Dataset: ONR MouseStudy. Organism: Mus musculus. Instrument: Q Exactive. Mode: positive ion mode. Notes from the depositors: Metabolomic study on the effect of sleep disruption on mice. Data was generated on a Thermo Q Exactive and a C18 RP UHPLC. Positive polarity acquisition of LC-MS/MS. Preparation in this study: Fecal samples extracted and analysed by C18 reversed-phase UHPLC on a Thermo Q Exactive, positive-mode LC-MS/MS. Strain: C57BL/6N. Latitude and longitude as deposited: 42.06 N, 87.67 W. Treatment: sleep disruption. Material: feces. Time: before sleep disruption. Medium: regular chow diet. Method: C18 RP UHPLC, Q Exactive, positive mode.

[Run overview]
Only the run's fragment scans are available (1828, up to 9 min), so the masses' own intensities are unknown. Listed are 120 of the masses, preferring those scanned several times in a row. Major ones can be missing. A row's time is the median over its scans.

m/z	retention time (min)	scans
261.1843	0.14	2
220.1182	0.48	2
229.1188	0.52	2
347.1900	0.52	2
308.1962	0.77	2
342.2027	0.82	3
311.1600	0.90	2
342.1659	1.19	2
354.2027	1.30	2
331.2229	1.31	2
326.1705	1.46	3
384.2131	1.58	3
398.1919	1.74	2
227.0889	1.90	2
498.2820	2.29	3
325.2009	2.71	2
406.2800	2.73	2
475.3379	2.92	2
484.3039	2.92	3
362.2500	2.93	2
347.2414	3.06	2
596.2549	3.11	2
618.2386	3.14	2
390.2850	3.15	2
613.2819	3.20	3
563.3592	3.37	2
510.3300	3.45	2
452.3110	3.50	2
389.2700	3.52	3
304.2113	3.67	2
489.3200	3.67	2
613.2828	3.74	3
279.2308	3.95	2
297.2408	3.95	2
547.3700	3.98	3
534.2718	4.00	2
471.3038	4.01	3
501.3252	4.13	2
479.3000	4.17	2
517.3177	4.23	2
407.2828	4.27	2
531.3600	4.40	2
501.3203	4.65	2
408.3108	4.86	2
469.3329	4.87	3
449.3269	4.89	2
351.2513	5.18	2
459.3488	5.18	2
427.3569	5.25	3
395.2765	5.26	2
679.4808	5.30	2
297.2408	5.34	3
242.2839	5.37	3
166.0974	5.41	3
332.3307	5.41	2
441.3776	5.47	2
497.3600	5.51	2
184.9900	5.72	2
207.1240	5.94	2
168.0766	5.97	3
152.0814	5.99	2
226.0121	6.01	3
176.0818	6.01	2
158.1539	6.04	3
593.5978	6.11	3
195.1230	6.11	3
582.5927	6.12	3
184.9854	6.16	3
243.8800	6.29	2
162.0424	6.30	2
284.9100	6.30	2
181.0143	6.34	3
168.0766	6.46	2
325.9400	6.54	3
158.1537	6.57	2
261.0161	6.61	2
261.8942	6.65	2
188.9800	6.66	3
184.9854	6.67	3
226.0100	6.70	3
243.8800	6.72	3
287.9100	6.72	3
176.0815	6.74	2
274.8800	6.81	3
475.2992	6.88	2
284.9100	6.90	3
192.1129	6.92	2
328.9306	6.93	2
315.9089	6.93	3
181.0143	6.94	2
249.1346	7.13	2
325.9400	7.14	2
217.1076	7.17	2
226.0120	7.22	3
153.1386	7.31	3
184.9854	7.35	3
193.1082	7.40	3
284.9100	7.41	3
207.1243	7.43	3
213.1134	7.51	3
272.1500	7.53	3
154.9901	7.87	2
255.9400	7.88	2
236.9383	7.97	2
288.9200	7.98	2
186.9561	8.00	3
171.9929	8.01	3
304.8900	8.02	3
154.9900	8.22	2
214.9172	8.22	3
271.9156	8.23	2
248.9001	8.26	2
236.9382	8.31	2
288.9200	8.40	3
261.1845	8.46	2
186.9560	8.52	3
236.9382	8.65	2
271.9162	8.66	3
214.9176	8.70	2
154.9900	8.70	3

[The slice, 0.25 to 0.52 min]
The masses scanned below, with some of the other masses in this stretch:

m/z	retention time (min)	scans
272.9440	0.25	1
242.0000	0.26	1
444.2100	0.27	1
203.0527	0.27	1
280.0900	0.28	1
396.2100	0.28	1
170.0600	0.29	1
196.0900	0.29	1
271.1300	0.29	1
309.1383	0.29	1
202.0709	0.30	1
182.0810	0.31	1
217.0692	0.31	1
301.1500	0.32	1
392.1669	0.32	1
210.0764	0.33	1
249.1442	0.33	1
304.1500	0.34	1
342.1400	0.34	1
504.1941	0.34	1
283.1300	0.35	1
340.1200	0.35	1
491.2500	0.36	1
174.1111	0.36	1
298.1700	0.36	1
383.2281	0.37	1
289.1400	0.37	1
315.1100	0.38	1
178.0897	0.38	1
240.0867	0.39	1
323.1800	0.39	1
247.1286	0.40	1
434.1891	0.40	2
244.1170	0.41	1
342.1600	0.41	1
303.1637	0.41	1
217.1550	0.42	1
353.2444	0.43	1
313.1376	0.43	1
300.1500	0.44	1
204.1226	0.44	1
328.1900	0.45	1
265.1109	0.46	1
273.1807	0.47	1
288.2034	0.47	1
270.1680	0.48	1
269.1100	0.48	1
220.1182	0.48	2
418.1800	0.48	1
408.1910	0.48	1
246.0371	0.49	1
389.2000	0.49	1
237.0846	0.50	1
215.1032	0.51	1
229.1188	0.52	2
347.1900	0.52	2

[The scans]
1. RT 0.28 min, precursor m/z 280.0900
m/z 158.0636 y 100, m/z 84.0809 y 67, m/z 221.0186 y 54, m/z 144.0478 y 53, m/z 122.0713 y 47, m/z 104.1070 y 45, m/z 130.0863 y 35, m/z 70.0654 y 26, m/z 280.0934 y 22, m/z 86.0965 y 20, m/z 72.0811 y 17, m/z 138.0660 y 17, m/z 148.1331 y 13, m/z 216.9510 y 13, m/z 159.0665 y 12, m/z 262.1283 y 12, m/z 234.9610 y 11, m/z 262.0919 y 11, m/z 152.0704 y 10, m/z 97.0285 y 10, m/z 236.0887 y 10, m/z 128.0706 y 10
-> Fragments with one fitting formula: 86.0965 C5H12N+, 84.0809 C5H10N+, 72.0811 C4H10N+, 70.0654 C4H8N+. Possible markers: 86.0965 (leucine or isoleucine immonium), 84.0809 (lysine or pipecolate immonium), 70.0654 (proline immonium).

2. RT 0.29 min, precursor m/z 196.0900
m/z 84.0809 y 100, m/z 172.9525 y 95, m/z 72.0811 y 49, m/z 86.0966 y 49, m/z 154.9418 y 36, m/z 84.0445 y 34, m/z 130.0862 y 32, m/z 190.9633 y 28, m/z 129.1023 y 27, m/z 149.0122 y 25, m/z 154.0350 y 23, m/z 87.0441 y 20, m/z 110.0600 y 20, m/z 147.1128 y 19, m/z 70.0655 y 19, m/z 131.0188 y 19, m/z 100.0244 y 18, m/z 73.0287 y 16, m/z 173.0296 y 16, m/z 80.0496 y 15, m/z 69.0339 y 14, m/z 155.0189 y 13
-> Fragments with one fitting formula: 84.0809 C5H10N+, 80.0496 C5H6N+, 70.0655 C4H8N+. Possible markers: 84.0809 (lysine or pipecolate immonium), 70.0655 (proline immonium).

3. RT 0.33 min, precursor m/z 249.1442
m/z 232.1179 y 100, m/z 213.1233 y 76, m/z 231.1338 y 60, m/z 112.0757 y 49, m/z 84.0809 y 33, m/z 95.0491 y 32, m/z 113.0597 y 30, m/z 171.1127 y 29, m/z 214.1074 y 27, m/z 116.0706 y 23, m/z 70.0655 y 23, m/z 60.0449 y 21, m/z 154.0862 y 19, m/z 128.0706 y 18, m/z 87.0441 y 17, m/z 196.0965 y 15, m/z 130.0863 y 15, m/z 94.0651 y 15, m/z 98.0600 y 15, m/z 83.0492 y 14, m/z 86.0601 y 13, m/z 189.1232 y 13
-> C10H21N2O5+; most likely C10H20N2O5 as [M+H]+. No structure assigned. Confidence 0.79.
Peaks:
  232.1179 C10H18NO5+ (NH3 lost)
  231.1338 C10H19N2O4+ (H2O lost)
  214.1074 C10H16NO4+ (H2O + NH3 lost)
  213.1233 C10H17N2O3+ (2 H2O lost)
  196.0965 C10H14NO3+ (2 H2O + NH3 lost)
  189.1232 C8H17N2O3+ (C2H4O2 lost)
  171.1127 C8H15N2O2+ (C2H6O3 lost)
  154.0862 C8H12NO2+
  130.0863 C6H12NO2+ (C4H9NO3 lost)
  128.0706 C6H10NO2+ (C4H11NO3 lost)
  116.0706 C5H10NO2+ (C5H11NO3 lost)
  113.0597 C6H9O2+ (C4H12N2O3 lost)
  112.0757 C6H10NO+ (C4H11NO4 lost)
  98.0600 C5H8NO+ (C5H13NO4 lost)
  95.0491 C6H7O+
  94.0651 C6H8N+
  87.0441 C4H7O2+ (C6H14N2O3 lost)
  86.0601 C4H8NO+ (C6H13NO4 lost)
  84.0809 C5H10N+ (C5H11NO5 lost)
  83.0492 C5H7O+ (C5H14N2O4 lost)
  70.0655 C4H8N+ (C6H13NO5 lost)
  60.0449 C2H6NO+ (C8H15NO4 lost)

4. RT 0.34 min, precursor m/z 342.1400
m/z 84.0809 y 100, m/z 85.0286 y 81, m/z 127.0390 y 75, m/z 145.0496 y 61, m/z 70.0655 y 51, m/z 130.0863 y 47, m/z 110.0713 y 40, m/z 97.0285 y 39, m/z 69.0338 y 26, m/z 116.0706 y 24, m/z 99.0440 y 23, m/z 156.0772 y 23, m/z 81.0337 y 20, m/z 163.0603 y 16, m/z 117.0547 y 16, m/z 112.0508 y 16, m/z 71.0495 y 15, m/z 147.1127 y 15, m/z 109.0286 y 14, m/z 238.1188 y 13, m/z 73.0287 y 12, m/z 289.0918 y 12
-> The ion is C12H24NO10+. Confidence 1.00.
Peaks:
  289.0918 C12H17O8+ (2 H2O + NH3 lost)
  163.0603 C6H11O5+ (C6H13NO5 lost)
  145.0496 C6H9O4+ (C6H15NO6 lost)
  127.0390 C6H7O3+
  117.0547 C5H9O3+
  109.0286 C6H5O2+
  99.0440 C5H7O2+
  97.0285 C5H5O2+
  85.0286 C4H5O2+
  81.0337 C5H5O+
  73.0287 C3H5O2+
  71.0495 C4H7O+
  69.0338 C4H5O+

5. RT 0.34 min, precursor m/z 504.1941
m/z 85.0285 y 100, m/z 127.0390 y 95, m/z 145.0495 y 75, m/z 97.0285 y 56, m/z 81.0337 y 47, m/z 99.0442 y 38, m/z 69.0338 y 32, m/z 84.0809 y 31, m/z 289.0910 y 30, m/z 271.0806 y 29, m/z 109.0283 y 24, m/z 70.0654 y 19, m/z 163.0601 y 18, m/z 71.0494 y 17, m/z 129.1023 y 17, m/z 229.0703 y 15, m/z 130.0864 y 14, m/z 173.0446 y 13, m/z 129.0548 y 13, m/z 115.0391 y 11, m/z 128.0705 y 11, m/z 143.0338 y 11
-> The ion is C18H34NO15+. Confidence 1.00. Likely class: Organooxygen compounds.
Peaks:
  271.0806 C12H15O7+
  229.0703 C10H13O6+
  173.0446 C7H9O5+
  163.0601 C6H11O5+
  145.0495 C6H9O4+
  143.0338 C6H7O4+
  129.0548 C6H9O3+
  127.0390 C6H7O3+
  115.0391 C5H7O3+
  109.0283 C6H5O2+
  99.0442 C5H7O2+
  97.0285 C5H5O2+
  85.0285 C4H5O2+
  81.0337 C5H5O+
  71.0494 C4H7O+
  69.0338 C4H5O+

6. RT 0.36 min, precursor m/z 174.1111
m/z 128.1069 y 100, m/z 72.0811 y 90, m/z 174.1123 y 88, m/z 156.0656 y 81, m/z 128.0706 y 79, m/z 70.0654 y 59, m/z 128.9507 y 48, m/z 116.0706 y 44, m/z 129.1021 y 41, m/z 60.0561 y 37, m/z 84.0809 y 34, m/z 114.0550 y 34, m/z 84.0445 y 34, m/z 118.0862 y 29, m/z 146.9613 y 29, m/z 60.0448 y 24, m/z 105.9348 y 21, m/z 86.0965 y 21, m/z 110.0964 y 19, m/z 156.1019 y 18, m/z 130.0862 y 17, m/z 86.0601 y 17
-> C8H16NO3+; most likely C8H15NO3 as [M+H]+. No structure assigned. Confidence 0.94.
Peaks:
  174.1123 C8H16NO3+ precursor
  156.1019 C8H14NO2+ (H2O lost)
  130.0862 C6H12NO2+ (C2H4O lost)
  128.1069 C7H14NO+ (CH2O2 lost)
  128.0706 C6H10NO2+ (C2H6O lost)
  118.0862 C5H12NO2+ (C3H4O lost)
  116.0706 C5H10NO2+ (C3H6O lost)
  114.0550 C5H8NO2+ (C3H8O lost)
  110.0964 C7H12N+ (CH2O2 + H2O lost)
  86.0965 C5H12N+ (C3H4O3 lost)
  86.0601 C4H8NO+ (C4H8O2 lost)
  84.0809 C5H10N+ (C3H6O3 lost)
  84.0445 C4H6NO+ (C4H10O2 lost)
  72.0811 C4H10N+ (C4H6O3 lost)
  70.0654 C4H8N+ (C4H8O3 lost)
  60.0448 C2H6NO+ (C6H10O2 lost)

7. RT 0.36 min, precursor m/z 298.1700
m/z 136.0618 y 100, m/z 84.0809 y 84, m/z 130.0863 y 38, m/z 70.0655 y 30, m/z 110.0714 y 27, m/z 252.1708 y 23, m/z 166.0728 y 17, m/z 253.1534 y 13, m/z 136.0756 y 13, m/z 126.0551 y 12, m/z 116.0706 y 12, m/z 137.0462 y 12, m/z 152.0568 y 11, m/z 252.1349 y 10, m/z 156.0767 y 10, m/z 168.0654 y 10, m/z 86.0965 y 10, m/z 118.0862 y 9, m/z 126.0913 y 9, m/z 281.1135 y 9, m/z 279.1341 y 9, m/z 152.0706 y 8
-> Fragments with one fitting formula: 118.0862 C5H12NO2+, 86.0965 C5H12N+, 84.0809 C5H10N+, 70.0655 C4H8N+. Possible markers: 84.0809 (lysine or pipecolate immonium), 70.0655 (proline immonium).

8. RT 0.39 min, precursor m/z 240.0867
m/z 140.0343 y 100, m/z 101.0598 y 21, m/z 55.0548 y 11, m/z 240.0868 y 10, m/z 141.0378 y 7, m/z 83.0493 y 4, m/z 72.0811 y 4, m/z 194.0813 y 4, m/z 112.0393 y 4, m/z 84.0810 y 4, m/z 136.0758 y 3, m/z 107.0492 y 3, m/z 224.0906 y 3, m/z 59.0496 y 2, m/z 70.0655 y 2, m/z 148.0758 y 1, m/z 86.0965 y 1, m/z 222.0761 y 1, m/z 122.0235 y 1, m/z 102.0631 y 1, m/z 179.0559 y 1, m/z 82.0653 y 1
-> C11H14NO5+; most likely C11H13NO5 as [M+H]+. No structure assigned. Confidence 0.99. Likely class: Pyridines and derivatives.
Peaks:
  240.0868 C11H14NO5+ precursor
  194.0813 C10H12NO3+ (CH2O2 lost)
  140.0343 C6H6NO3+ (C5H8O2 lost)
  112.0393 C5H6NO2+ (C6H8O3 lost)
  101.0598 C5H9O2+ (C6H5NO3 lost)
  83.0493 C5H7O+ (C6H7NO4 lost)
  72.0811 C4H10N+ (C7H4O5 lost)
  55.0548 C4H7+ (C7H7NO5 lost)

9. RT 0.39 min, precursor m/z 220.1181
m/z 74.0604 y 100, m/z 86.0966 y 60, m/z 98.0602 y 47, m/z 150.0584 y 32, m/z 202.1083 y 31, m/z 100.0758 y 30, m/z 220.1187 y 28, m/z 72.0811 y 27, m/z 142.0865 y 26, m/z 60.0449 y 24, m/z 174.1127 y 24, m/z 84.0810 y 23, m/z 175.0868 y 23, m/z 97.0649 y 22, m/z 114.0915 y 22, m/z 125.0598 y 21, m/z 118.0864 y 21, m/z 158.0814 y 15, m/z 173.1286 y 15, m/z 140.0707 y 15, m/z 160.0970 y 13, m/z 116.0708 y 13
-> C9H18NO5+; most likely C9H17NO5 as [M+H]+. No structure assigned. Confidence 0.91.
Peaks:
  220.1187 C9H18NO5+ precursor
  202.1083 C9H16NO4+ (H2O lost)
  174.1127 C8H16NO3+ (CH2O2 lost)
  160.0970 C7H14NO3+ (C2H4O2 lost)
  158.0814 C7H12NO3+ (C2H6O2 lost)
  142.0865 C7H12NO2+ (C2H6O3 lost)
  140.0707 C7H10NO2+
  125.0598 C7H9O2+
  118.0864 C5H12NO2+ (C4H6O3 lost)
  116.0708 C5H10NO2+ (C4H8O3 lost)
  114.0915 C6H12NO+ (C3H6O4 lost)
  100.0758 C5H10NO+ (C4H8O4 lost)
  98.0602 C5H8NO+ (C4H10O4 lost)
  97.0649 C6H9O+ (C3H9NO4 lost)
  86.0966 C5H12N+ (C4H6O5 lost)
  84.0810 C5H10N+ (C4H8O5 lost)
  74.0604 C3H8NO+ (C6H10O4 lost)
  72.0811 C4H10N+ (C5H8O5 lost)
  60.0449 C2H6NO+ (C7H12O4 lost)

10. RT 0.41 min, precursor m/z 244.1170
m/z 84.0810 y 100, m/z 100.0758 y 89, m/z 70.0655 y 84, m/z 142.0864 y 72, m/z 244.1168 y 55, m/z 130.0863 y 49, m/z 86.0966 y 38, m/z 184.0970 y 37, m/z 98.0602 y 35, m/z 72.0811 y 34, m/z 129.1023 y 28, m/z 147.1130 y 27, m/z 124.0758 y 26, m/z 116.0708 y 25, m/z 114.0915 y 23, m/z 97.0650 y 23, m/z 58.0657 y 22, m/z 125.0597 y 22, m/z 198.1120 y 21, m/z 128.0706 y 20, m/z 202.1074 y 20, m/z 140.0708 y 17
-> C11H18NO5+; most likely C11H17NO5 as [M+H]+. No structure assigned. Confidence 0.71.
Peaks:
  244.1168 C11H18NO5+ precursor
  202.1074 C9H16NO4+ (C2H2O lost)
  198.1120 C10H16NO3+ (CH2O2 lost)
  184.0970 C9H14NO3+ (C2H4O2 lost)
  142.0864 C7H12NO2+ (C4H6O3 lost)
  140.0708 C7H10NO2+ (C4H8O3 lost)
  130.0863 C6H12NO2+ (C5H6O3 lost)
  128.0706 C6H10NO2+ (C5H8O3 lost)
  125.0597 C7H9O2+ (C4H9NO3 lost)
  124.0758 C7H10NO+ (C4H8O4 lost)
  116.0708 C5H10NO2+ (C6H8O3 lost)
  114.0915 C6H12NO+ (C5H6O4 lost)
  100.0758 C5H10NO+ (C6H8O4 lost)
  98.0602 C5H8NO+ (C6H10O4 lost)
  97.0650 C6H9O+ (C5H9NO4 lost)
  86.0966 C5H12N+ (C6H6O5 lost)
  84.0810 C5H10N+ (C6H8O5 lost)
  72.0811 C4H10N+ (C7H8O5 lost)
  70.0655 C4H8N+ (C7H10O5 lost)
  58.0657 C3H8N+ (C8H10O5 lost)

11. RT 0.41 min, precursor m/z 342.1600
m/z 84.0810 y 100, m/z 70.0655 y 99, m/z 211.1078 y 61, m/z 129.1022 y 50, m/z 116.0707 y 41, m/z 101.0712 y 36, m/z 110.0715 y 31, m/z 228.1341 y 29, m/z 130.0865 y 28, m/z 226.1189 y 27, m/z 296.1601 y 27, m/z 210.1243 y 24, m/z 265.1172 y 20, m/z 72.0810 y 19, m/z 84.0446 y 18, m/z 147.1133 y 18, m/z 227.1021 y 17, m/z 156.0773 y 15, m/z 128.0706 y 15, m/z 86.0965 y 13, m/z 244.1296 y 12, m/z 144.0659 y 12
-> Fragments with one fitting formula: 144.0659 C6H10NO3+, 116.0707 C5H10NO2+, 101.0712 C4H9N2O+, 86.0965 C5H12N+, 84.0810 C5H10N+, 84.0446 C4H6NO+, 72.0810 C4H10N+, 70.0655 C4H8N+. Possible markers: 84.0810 (lysine or pipecolate immonium), 84.0446 (glutamate or glutamine fragment), 70.0655 (proline immonium).

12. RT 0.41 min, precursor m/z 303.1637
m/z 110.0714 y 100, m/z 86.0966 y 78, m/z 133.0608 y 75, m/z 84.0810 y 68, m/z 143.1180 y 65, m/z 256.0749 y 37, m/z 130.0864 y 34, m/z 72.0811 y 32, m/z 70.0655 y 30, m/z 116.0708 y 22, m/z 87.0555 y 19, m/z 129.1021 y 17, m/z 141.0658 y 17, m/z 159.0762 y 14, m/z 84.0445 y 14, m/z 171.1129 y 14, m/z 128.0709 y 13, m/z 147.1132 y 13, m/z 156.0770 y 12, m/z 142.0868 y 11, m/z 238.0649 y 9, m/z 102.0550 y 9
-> Fragments with one fitting formula: 116.0708 C5H10NO2+, 102.0550 C4H8NO2+, 87.0555 C3H7N2O+, 86.0966 C5H12N+, 84.0810 C5H10N+, 84.0445 C4H6NO+, 72.0811 C4H10N+, 70.0655 C4H8N+. Possible markers: 86.0966 (leucine or isoleucine immonium), 84.0810 (lysine or pipecolate immonium), 70.0655 (proline immonium).

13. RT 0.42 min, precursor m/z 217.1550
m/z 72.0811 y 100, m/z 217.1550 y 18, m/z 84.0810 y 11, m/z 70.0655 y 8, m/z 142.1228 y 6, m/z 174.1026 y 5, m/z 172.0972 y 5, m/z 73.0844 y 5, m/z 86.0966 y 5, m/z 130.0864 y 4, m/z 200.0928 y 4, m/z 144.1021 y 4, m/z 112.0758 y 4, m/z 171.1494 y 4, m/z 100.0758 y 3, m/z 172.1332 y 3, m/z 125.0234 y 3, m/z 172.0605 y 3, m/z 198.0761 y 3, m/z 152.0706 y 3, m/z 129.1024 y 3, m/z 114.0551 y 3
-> C10H21N2O3+; most likely C10H20N2O3 as [M+H]+. No structure assigned. Confidence 0.93. Likely class: Carboxylic acids and derivatives.
Peaks:
  217.1550 C10H21N2O3+ precursor
  172.0972 C8H14NO3+ (C2H7N lost)
  142.1228 C8H16NO+ (C2H5NO2 lost)
  130.0864 C6H12NO2+ (C4H9NO lost)
  86.0966 C5H12N+ (C5H9NO3 lost)
  84.0810 C5H10N+ (C5H11NO3 lost)
  72.0811 C4H10N+ (C6H11NO3 lost)
  70.0655 C4H8N+ (C6H13NO3 lost)

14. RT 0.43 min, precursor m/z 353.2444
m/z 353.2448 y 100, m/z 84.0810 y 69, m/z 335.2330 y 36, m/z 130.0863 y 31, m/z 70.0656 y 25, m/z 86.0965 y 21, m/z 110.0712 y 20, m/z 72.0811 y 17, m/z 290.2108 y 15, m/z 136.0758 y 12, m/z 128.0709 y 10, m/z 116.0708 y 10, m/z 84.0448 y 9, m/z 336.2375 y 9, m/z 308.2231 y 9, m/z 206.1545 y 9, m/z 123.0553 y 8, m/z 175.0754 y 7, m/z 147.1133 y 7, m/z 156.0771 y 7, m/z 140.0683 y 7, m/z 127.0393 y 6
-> C19H33N2O4+; most likely C19H32N2O4 as [M+H]+. No structure assigned. Confidence 0.79.
Peaks:
  353.2448 C19H33N2O4+ precursor
  335.2330 C19H31N2O3+ (H2O lost)
  308.2231 C18H30NO3+ (CH3NO lost)
  290.2108 C18H28NO2+ (CH5NO2 lost)
  206.1545 C13H20NO+ (C6H13NO3 lost)
  175.0754 C11H11O2+
  147.1133 C6H15N2O2+
  136.0758 C8H10NO+
  130.0863 C6H12NO2+
  128.0709 C6H10NO2+
  127.0393 C6H7O3+
  123.0553 C6H7N2O+
  116.0708 C5H10NO2+
  86.0965 C5H12N+
  84.0810 C5H10N+
  84.0448 C4H6NO+
  72.0811 C4H10N+
  70.0656 C4H8N+

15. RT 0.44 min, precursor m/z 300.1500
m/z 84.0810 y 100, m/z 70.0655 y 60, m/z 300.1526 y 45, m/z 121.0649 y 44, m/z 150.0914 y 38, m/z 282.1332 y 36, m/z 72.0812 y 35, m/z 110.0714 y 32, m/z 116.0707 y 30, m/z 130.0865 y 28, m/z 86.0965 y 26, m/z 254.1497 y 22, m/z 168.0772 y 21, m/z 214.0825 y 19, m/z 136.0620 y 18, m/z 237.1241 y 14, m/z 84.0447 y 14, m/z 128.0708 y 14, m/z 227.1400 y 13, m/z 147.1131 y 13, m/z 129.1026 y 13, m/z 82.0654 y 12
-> Fragments with one fitting formula: 86.0965 C5H12N+, 84.0810 C5H10N+, 84.0447 C4H6NO+, 82.0654 C5H8N+, 72.0812 C4H10N+, 70.0655 C4H8N+. Possible markers: 86.0965 (leucine or isoleucine immonium), 84.0810 (lysine or pipecolate immonium), 70.0655 (proline immonium).

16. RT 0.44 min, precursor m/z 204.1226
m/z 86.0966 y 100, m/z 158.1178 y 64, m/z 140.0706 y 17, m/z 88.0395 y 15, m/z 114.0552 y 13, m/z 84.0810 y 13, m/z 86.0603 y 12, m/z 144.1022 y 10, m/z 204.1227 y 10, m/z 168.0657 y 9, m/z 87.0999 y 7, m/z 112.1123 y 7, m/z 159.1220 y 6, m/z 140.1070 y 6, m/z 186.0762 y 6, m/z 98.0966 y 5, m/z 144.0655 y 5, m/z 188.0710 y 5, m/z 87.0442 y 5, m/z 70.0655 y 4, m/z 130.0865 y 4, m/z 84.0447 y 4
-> The ion is C9H18NO4+. Confidence 1.00. Likely class: Carboxylic acids and derivatives.
Peaks:
  204.1227 C9H18NO4+ precursor
  158.1178 C8H16NO2+ (CH2O2 lost)
  144.1022 C7H14NO2+ (C2H4O2 lost)
  144.0655 C6H10NO3+ (C3H8O lost)
  140.1070 C8H14NO+ (CH2O2 + H2O lost)
  140.0706 C7H10NO2+
  130.0865 C6H12NO2+ (C3H6O2 lost)
  114.0552 C5H8NO2+ (C4H10O2 lost)
  112.1123 C7H14N+ (C2H4O4 lost)
  98.0966 C6H12N+ (C3H6O4 lost)
  88.0395 C3H6NO2+ (C6H12O2 lost)
  87.0442 C4H7O2+ (C5H11NO2 lost)
  86.0966 C5H12N+ (C4H6O4 lost)
  86.0603 C4H8NO+ (C5H10O3 lost)
  84.0810 C5H10N+ (C4H8O4 lost)
  70.0655 C4H8N+ (C5H10O4 lost)

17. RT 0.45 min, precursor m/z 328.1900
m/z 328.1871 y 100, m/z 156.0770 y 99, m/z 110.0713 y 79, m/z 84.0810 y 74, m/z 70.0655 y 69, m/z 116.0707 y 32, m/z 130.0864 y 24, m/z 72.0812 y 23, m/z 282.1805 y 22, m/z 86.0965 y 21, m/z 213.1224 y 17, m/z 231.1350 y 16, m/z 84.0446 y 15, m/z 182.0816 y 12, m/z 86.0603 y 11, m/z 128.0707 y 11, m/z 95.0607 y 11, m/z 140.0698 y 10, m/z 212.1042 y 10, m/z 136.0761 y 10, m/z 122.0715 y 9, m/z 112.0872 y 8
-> Candidate ion formulas, none certain: C14H27N5O2P+, score 0.14. Fragments with one fitting formula: 116.0707 C5H10NO2+, 95.0607 C5H7N2+, 86.0965 C5H12N+, 86.0603 C4H8NO+, 84.0810 C5H10N+, 84.0446 C4H6NO+, 72.0812 C4H10N+, 70.0655 C4H8N+. Possible markers: 86.0965 (leucine or isoleucine immonium), 84.0810 (lysine or pipecolate immonium), 84.0446 (glutamate or glutamine fragment).

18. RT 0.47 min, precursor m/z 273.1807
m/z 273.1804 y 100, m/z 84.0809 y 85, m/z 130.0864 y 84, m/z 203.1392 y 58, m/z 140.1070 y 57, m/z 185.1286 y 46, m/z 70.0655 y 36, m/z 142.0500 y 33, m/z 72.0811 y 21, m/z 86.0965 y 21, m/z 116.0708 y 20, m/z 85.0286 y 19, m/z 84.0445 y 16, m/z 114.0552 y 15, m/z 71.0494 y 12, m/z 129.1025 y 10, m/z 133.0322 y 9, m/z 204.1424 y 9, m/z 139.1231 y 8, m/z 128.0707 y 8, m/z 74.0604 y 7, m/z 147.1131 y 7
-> C13H25N2O4+; most likely C13H24N2O4 as [M+H]+. No structure assigned. Confidence 0.97.
Candidates for C13H24N2O4 [M+H]+, with the chance of each:
  CCCC(=O)NC(CCCCNC(=O)CC)C(=O)O (in silico) 0.10
  CCCC(=O)NCCCCC(NC(=O)CC)C(=O)O (in silico) 0.05
  something else 0.85
Peaks:
  273.1804 C13H25N2O4+ precursor
  203.1392 C9H19N2O3+ (C4H6O lost)
  185.1286 C9H17N2O2+ (C4H8O2 lost)
  147.1131 C6H15N2O2+ (C7H10O2 lost)
  142.0500 C6H8NO3+ (C7H17NO lost)
  140.1070 C8H14NO+ (C5H11NO3 lost)
  139.1231 C8H15N2+ (C5H10O4 lost)
  130.0864 C6H12NO2+ (C7H13NO2 lost)
  129.1025 C6H13N2O+ (C7H12O3 lost)
  128.0707 C6H10NO2+ (C7H15NO2 lost)
  116.0708 C5H10NO2+ (C8H15NO2 lost)
  114.0552 C5H8NO2+ (C8H17NO2 lost)
  86.0965 C5H12N+ (C8H13NO4 lost)
  85.0286 C4H5O2+ (C9H20N2O2 lost)
  84.0809 C5H10N+ (C8H15NO4 lost)
  84.0445 C4H6NO+ (C9H19NO3 lost)
  74.0604 C3H8NO+ (C10H17NO3 lost)
  72.0811 C4H10N+
  71.0494 C4H7O+
  70.0655 C4H8N+

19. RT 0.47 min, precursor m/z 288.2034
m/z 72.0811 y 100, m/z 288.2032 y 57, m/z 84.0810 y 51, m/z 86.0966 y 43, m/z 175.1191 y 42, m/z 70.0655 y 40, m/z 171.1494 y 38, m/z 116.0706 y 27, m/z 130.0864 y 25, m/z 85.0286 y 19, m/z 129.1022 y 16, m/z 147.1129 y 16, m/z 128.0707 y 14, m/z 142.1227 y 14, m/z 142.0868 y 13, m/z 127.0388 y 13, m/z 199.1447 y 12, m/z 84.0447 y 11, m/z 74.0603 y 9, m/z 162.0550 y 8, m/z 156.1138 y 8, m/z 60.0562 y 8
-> Tentatively isoleucylarginine, CCC(C)C(N)C(=O)NC(CCCN=C(N)N)C(=O)O or a related isomer (C12H25N5O3, [M+H]+). Confidence 0.51. Likely class: Carboxylic acids and derivatives.
Peaks:
  288.2032 C12H26N5O3+ precursor
  199.1447 C10H19N2O2+ (C2H7N3O lost)
  175.1191 C6H15N4O2+ (C6H11NO lost)
  171.1494 C9H19N2O+ (C3H7N3O2 lost)
  156.1138 C7H14N3O+ (C5H12N2O2 lost)
  147.1129 C6H15N2O2+ (C6H11N3O lost)
  142.1227 C8H16NO+ (C4H10N4O2 lost)
  142.0868 C7H12NO2+ (C5H14N4O lost)
  130.0864 C6H12NO2+ (C6H14N4O lost)
  129.1022 C6H13N2O+ (C6H13N3O2 lost)
  128.0707 C6H10NO2+ (C6H16N4O lost)
  127.0388 C6H7O3+ (C6H19N5 lost)
  116.0706 C5H10NO2+ (C7H16N4O lost)
  86.0966 C5H12N+
  85.0286 C4H5O2+
  84.0810 C5H10N+
  84.0447 C4H6NO+
  74.0603 C3H8NO+
  72.0811 C4H10N+
  70.0655 C4H8N+

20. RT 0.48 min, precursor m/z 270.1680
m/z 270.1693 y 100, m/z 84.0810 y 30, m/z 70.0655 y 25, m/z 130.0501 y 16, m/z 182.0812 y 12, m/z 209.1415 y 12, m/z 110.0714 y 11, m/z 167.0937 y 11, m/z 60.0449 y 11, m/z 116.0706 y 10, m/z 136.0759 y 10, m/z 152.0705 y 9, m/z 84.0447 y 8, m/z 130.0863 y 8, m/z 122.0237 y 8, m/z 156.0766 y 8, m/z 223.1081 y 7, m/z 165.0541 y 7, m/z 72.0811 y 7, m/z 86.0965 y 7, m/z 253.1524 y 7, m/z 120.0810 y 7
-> Ion formula probably C12H25NNaO4+. Another ion of the same compound would help confirm this. Confidence 0.58.
Peaks:
  270.1693 C12H25NNaO4+ precursor
  136.0759 C8H10NO+
  130.0863 C6H12NO2+ (C6H13NaO2 lost)
  130.0501 C5H8NO3+
  120.0810 C8H10N+
  116.0706 C5H10NO2+ (C7H15NaO2 lost)
  86.0965 C5H12N+ (C7H13NaO4 lost)
  84.0810 C5H10N+ (C7H15NaO4 lost)
  84.0447 C4H6NO+
  72.0811 C4H10N+ (C8H15NaO4 lost)
  70.0655 C4H8N+
  60.0449 C2H6NO+

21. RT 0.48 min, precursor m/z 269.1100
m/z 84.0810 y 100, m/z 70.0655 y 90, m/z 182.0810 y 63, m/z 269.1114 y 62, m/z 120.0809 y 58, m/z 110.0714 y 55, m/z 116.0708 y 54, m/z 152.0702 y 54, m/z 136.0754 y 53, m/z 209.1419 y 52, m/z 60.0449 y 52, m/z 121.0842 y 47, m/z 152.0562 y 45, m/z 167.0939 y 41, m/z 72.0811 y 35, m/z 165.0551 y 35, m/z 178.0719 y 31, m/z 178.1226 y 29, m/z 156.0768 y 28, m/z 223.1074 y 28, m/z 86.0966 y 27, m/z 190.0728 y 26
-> Tentatively aspartylleucine, CC(C)CC(NC(=O)C(N)CC(=O)O)C(=O)O or a related isomer (C10H18N2O5, [M+Na]+). Confidence 0.53. Likely class: Carboxylic acids and derivatives. Another ion of the same compound would help confirm this.
Peaks:
  269.1114 C10H18N2NaO5+ precursor
  182.0810 C9H12NO3+
  178.0719 C6H12NO5+ (C4H6NNa lost)
  167.0939 C9H13NO2+•
  165.0551 C9H9O3+
  152.0702 C8H10NO2+
  152.0562 C4H10NO5+ (C6H8NNa lost)
  136.0754 C8H10NO+
  120.0809 C8H10N+
  116.0708 C5H10NO2+ (C5H8NNaO3 lost)
  86.0966 C5H12N+ (C5H6NNaO5 lost)
  84.0810 C5H10N+ (C5H8NNaO5 lost)
  72.0811 C4H10N+ (C6H8NNaO5 lost)
  70.0655 C4H8N+ (C6H10NNaO5 lost)
  60.0449 C2H6NO+

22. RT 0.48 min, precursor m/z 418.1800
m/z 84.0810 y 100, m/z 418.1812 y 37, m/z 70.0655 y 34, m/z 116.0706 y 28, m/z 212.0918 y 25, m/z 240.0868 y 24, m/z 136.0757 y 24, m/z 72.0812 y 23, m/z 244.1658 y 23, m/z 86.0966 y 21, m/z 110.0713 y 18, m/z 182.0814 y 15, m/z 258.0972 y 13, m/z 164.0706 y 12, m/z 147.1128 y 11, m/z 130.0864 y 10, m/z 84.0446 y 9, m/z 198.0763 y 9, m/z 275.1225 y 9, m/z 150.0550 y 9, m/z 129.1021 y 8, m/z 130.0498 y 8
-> C17H28N3O9+; most likely C17H27N3O9 as [M+H]+. No structure assigned. Confidence 0.94. Likely class: Carboxylic acids and derivatives.
Peaks:
  418.1812 C17H28N3O9+ precursor
  275.1225 C11H19N2O6+ (C6H9NO3 lost)
  258.0972 C11H16NO6+ (C6H12N2O3 lost)
  244.1658 C11H22N3O3+ (C6H6O6 lost)
  240.0868 C11H14NO5+ (C6H14N2O4 lost)
  212.0918 C10H14NO4+
  198.0763 C9H12NO4+
  182.0814 C9H12NO3+
  164.0706 C9H10NO2+
  150.0550 C8H8NO2+
  147.1128 C6H15N2O2+
  136.0757 C8H10NO+
  130.0864 C6H12NO2+
  130.0498 C5H8NO3+
  129.1021 C6H13N2O+
  116.0706 C5H10NO2+
  110.0713 C5H8N3+
  86.0966 C5H12N+
  84.0810 C5H10N+
  84.0446 C4H6NO+
  72.0812 C4H10N+
  70.0655 C4H8N+

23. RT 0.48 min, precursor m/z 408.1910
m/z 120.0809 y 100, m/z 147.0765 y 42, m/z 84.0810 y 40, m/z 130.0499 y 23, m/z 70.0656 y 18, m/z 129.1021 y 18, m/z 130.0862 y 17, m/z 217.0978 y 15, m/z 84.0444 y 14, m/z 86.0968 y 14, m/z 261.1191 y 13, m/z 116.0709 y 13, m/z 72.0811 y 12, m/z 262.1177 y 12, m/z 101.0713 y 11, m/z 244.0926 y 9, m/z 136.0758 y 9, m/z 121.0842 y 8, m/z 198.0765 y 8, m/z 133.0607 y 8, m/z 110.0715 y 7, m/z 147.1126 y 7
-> [M+H]+ of C18H25N5O6; probably Phe-Asn-Gln, NC(=O)CCC(NC(=O)C(CC(N)=O)NC(=O)C(N)Cc1ccccc1)C(=O)O or a near isomer. Confidence 0.75.
Peaks:
  262.1177 C13H16N3O3+ (C5H10N2O3 lost)
  261.1191 C9H17N4O5+ (C9H9NO lost)
  244.0926 C9H14N3O5+ (C9H12N2O lost)
  217.0978 C12H13N2O2+ (C6H13N3O4 lost)
  147.1126 C6H15N2O2+
  147.0765 C5H11N2O3+
  136.0758 C8H10NO+
  133.0607 C4H9N2O3+
  130.0862 C6H12NO2+
  130.0499 C5H8NO3+
  129.1021 C6H13N2O+
  120.0809 C8H10N+
  116.0709 C5H10NO2+
  110.0715 C5H8N3+
  101.0713 C4H9N2O+
  86.0968 C5H12N+
  84.0810 C5H10N+
  84.0444 C4H6NO+
  72.0811 C4H10N+
  70.0656 C4H8N+

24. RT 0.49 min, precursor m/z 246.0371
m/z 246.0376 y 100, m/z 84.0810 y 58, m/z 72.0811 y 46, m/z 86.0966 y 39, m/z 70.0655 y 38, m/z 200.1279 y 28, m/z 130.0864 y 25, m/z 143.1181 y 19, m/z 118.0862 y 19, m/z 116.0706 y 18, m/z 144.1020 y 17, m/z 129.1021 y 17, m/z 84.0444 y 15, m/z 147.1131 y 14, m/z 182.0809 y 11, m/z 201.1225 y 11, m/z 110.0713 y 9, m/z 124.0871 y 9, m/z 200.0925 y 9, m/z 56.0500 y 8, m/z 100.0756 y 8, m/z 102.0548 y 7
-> The ion is C10H9NNaO5+. Another ion of the same compound would help confirm this. Much of the strong signal is not assigned to this ion.

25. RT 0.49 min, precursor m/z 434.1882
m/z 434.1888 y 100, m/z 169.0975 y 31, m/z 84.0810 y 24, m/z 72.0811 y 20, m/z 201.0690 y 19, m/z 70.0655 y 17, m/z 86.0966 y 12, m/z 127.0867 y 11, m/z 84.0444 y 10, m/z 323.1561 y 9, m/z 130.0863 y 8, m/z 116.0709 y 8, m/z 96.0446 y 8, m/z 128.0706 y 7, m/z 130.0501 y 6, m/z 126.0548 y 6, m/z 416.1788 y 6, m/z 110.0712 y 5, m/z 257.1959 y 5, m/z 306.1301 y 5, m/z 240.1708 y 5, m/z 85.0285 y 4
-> C17H32N5O4S2+; most likely C17H31N5O4S2 as [M+H]+. No structure assigned. This scan alone may not settle the call. Confidence 0.81.
Peaks:
  434.1888 C17H32N5O4S2+ precursor
  416.1788 C17H30N5O3S2+ (H2O lost)
  323.1561 C12H27N4O2S2+ (C5H5NO2 lost)
  306.1301 C12H24N3O2S2+ (C5H8N2O2 lost)
  257.1959 C12H25N4O2+ (C5H7NO2S2 lost)
  240.1708 C12H22N3O2+ (C5H10N2O2S2 lost)
  169.0975 C8H13N2O2+
  130.0863 C6H12NO2+
  130.0501 C5H8NO3+
  128.0706 C6H10NO2+
  127.0867 C6H11N2O+
  126.0548 C6H8NO2+
  116.0709 C5H10NO2+
  110.0712 C5H8N3+
  96.0446 C5H6NO+
  86.0966 C5H12N+
  85.0285 C4H5O2+
  84.0810 C5H10N+
  84.0444 C4H6NO+
  72.0811 C4H10N+
  70.0655 C4H8N+

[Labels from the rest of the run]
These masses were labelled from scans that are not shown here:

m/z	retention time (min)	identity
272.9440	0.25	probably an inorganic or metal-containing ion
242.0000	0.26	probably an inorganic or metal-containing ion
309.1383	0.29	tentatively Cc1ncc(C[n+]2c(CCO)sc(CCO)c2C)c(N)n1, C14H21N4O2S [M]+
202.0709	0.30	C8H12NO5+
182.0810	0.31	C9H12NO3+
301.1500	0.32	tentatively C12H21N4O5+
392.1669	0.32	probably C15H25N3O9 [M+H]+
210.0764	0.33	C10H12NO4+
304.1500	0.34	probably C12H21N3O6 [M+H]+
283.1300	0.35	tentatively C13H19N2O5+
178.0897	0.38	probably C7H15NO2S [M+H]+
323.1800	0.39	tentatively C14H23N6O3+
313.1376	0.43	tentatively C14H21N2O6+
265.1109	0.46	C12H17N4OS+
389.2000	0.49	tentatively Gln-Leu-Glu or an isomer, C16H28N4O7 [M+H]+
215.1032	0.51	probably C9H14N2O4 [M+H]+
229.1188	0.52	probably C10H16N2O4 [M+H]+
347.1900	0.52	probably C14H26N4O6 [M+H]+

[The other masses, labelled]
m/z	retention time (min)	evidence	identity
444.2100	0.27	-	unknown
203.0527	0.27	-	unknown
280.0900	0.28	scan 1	unknown
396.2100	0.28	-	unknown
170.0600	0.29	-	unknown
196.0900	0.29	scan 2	unknown
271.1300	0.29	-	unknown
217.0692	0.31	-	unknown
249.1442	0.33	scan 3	probably C10H20N2O5 [M+H]+
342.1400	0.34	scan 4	C12H24NO10+
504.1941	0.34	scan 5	C18H34NO15+
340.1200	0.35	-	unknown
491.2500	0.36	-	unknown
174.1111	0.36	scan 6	probably C8H15NO3 [M+H]+
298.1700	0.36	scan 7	unknown
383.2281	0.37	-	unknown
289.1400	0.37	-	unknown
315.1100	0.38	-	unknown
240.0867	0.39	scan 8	probably C11H13NO5 [M+H]+
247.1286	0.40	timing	probably [M+H]+ of the molecule that gives 269.1100 (tentatively aspartylleucine or an isomer)
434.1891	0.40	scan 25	probably C17H31N5O4S2 [M+H]+
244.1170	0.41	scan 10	probably C11H17NO5 [M+H]+
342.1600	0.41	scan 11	unknown
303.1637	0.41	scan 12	unknown
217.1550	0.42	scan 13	probably C10H20N2O3 [M+H]+
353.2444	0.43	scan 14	probably C19H32N2O4 [M+H]+
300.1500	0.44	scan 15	unknown
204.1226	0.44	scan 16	C9H18NO4+
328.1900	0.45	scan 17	unknown
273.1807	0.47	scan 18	probably C13H24N2O4 [M+H]+
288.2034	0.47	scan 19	tentatively isoleucylarginine or an isomer, C12H25N5O3 [M+H]+
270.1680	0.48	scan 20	tentatively C12H25NNaO4+
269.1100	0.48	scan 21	tentatively aspartylleucine or an isomer, C10H18N2O5 [M+Na]+
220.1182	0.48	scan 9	probably C9H17NO5 [M+H]+
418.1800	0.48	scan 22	probably C17H27N3O9 [M+H]+
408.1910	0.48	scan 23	likely Phe-Asn-Gln or an isomer, C18H25N5O6 [M+H]+
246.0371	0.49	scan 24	probably C10H9NNaO5+ (the spectrum may be mixed)
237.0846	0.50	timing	probably [M+Na]+ of the molecule that gives 215.1032 (C9H14N2O4)

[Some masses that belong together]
- At 0.48 min, 2 masses probably come from one molecule, tentatively aspartylleucine or an isomer (C10H18N2O5): 269.1100 [M+Na]+ and 247.1286 [M+H]+.
- At 0.51 min, 2 masses probably come from one molecule, C9H14N2O4: 215.1032 [M+H]+ and 237.0846 [M+Na]+.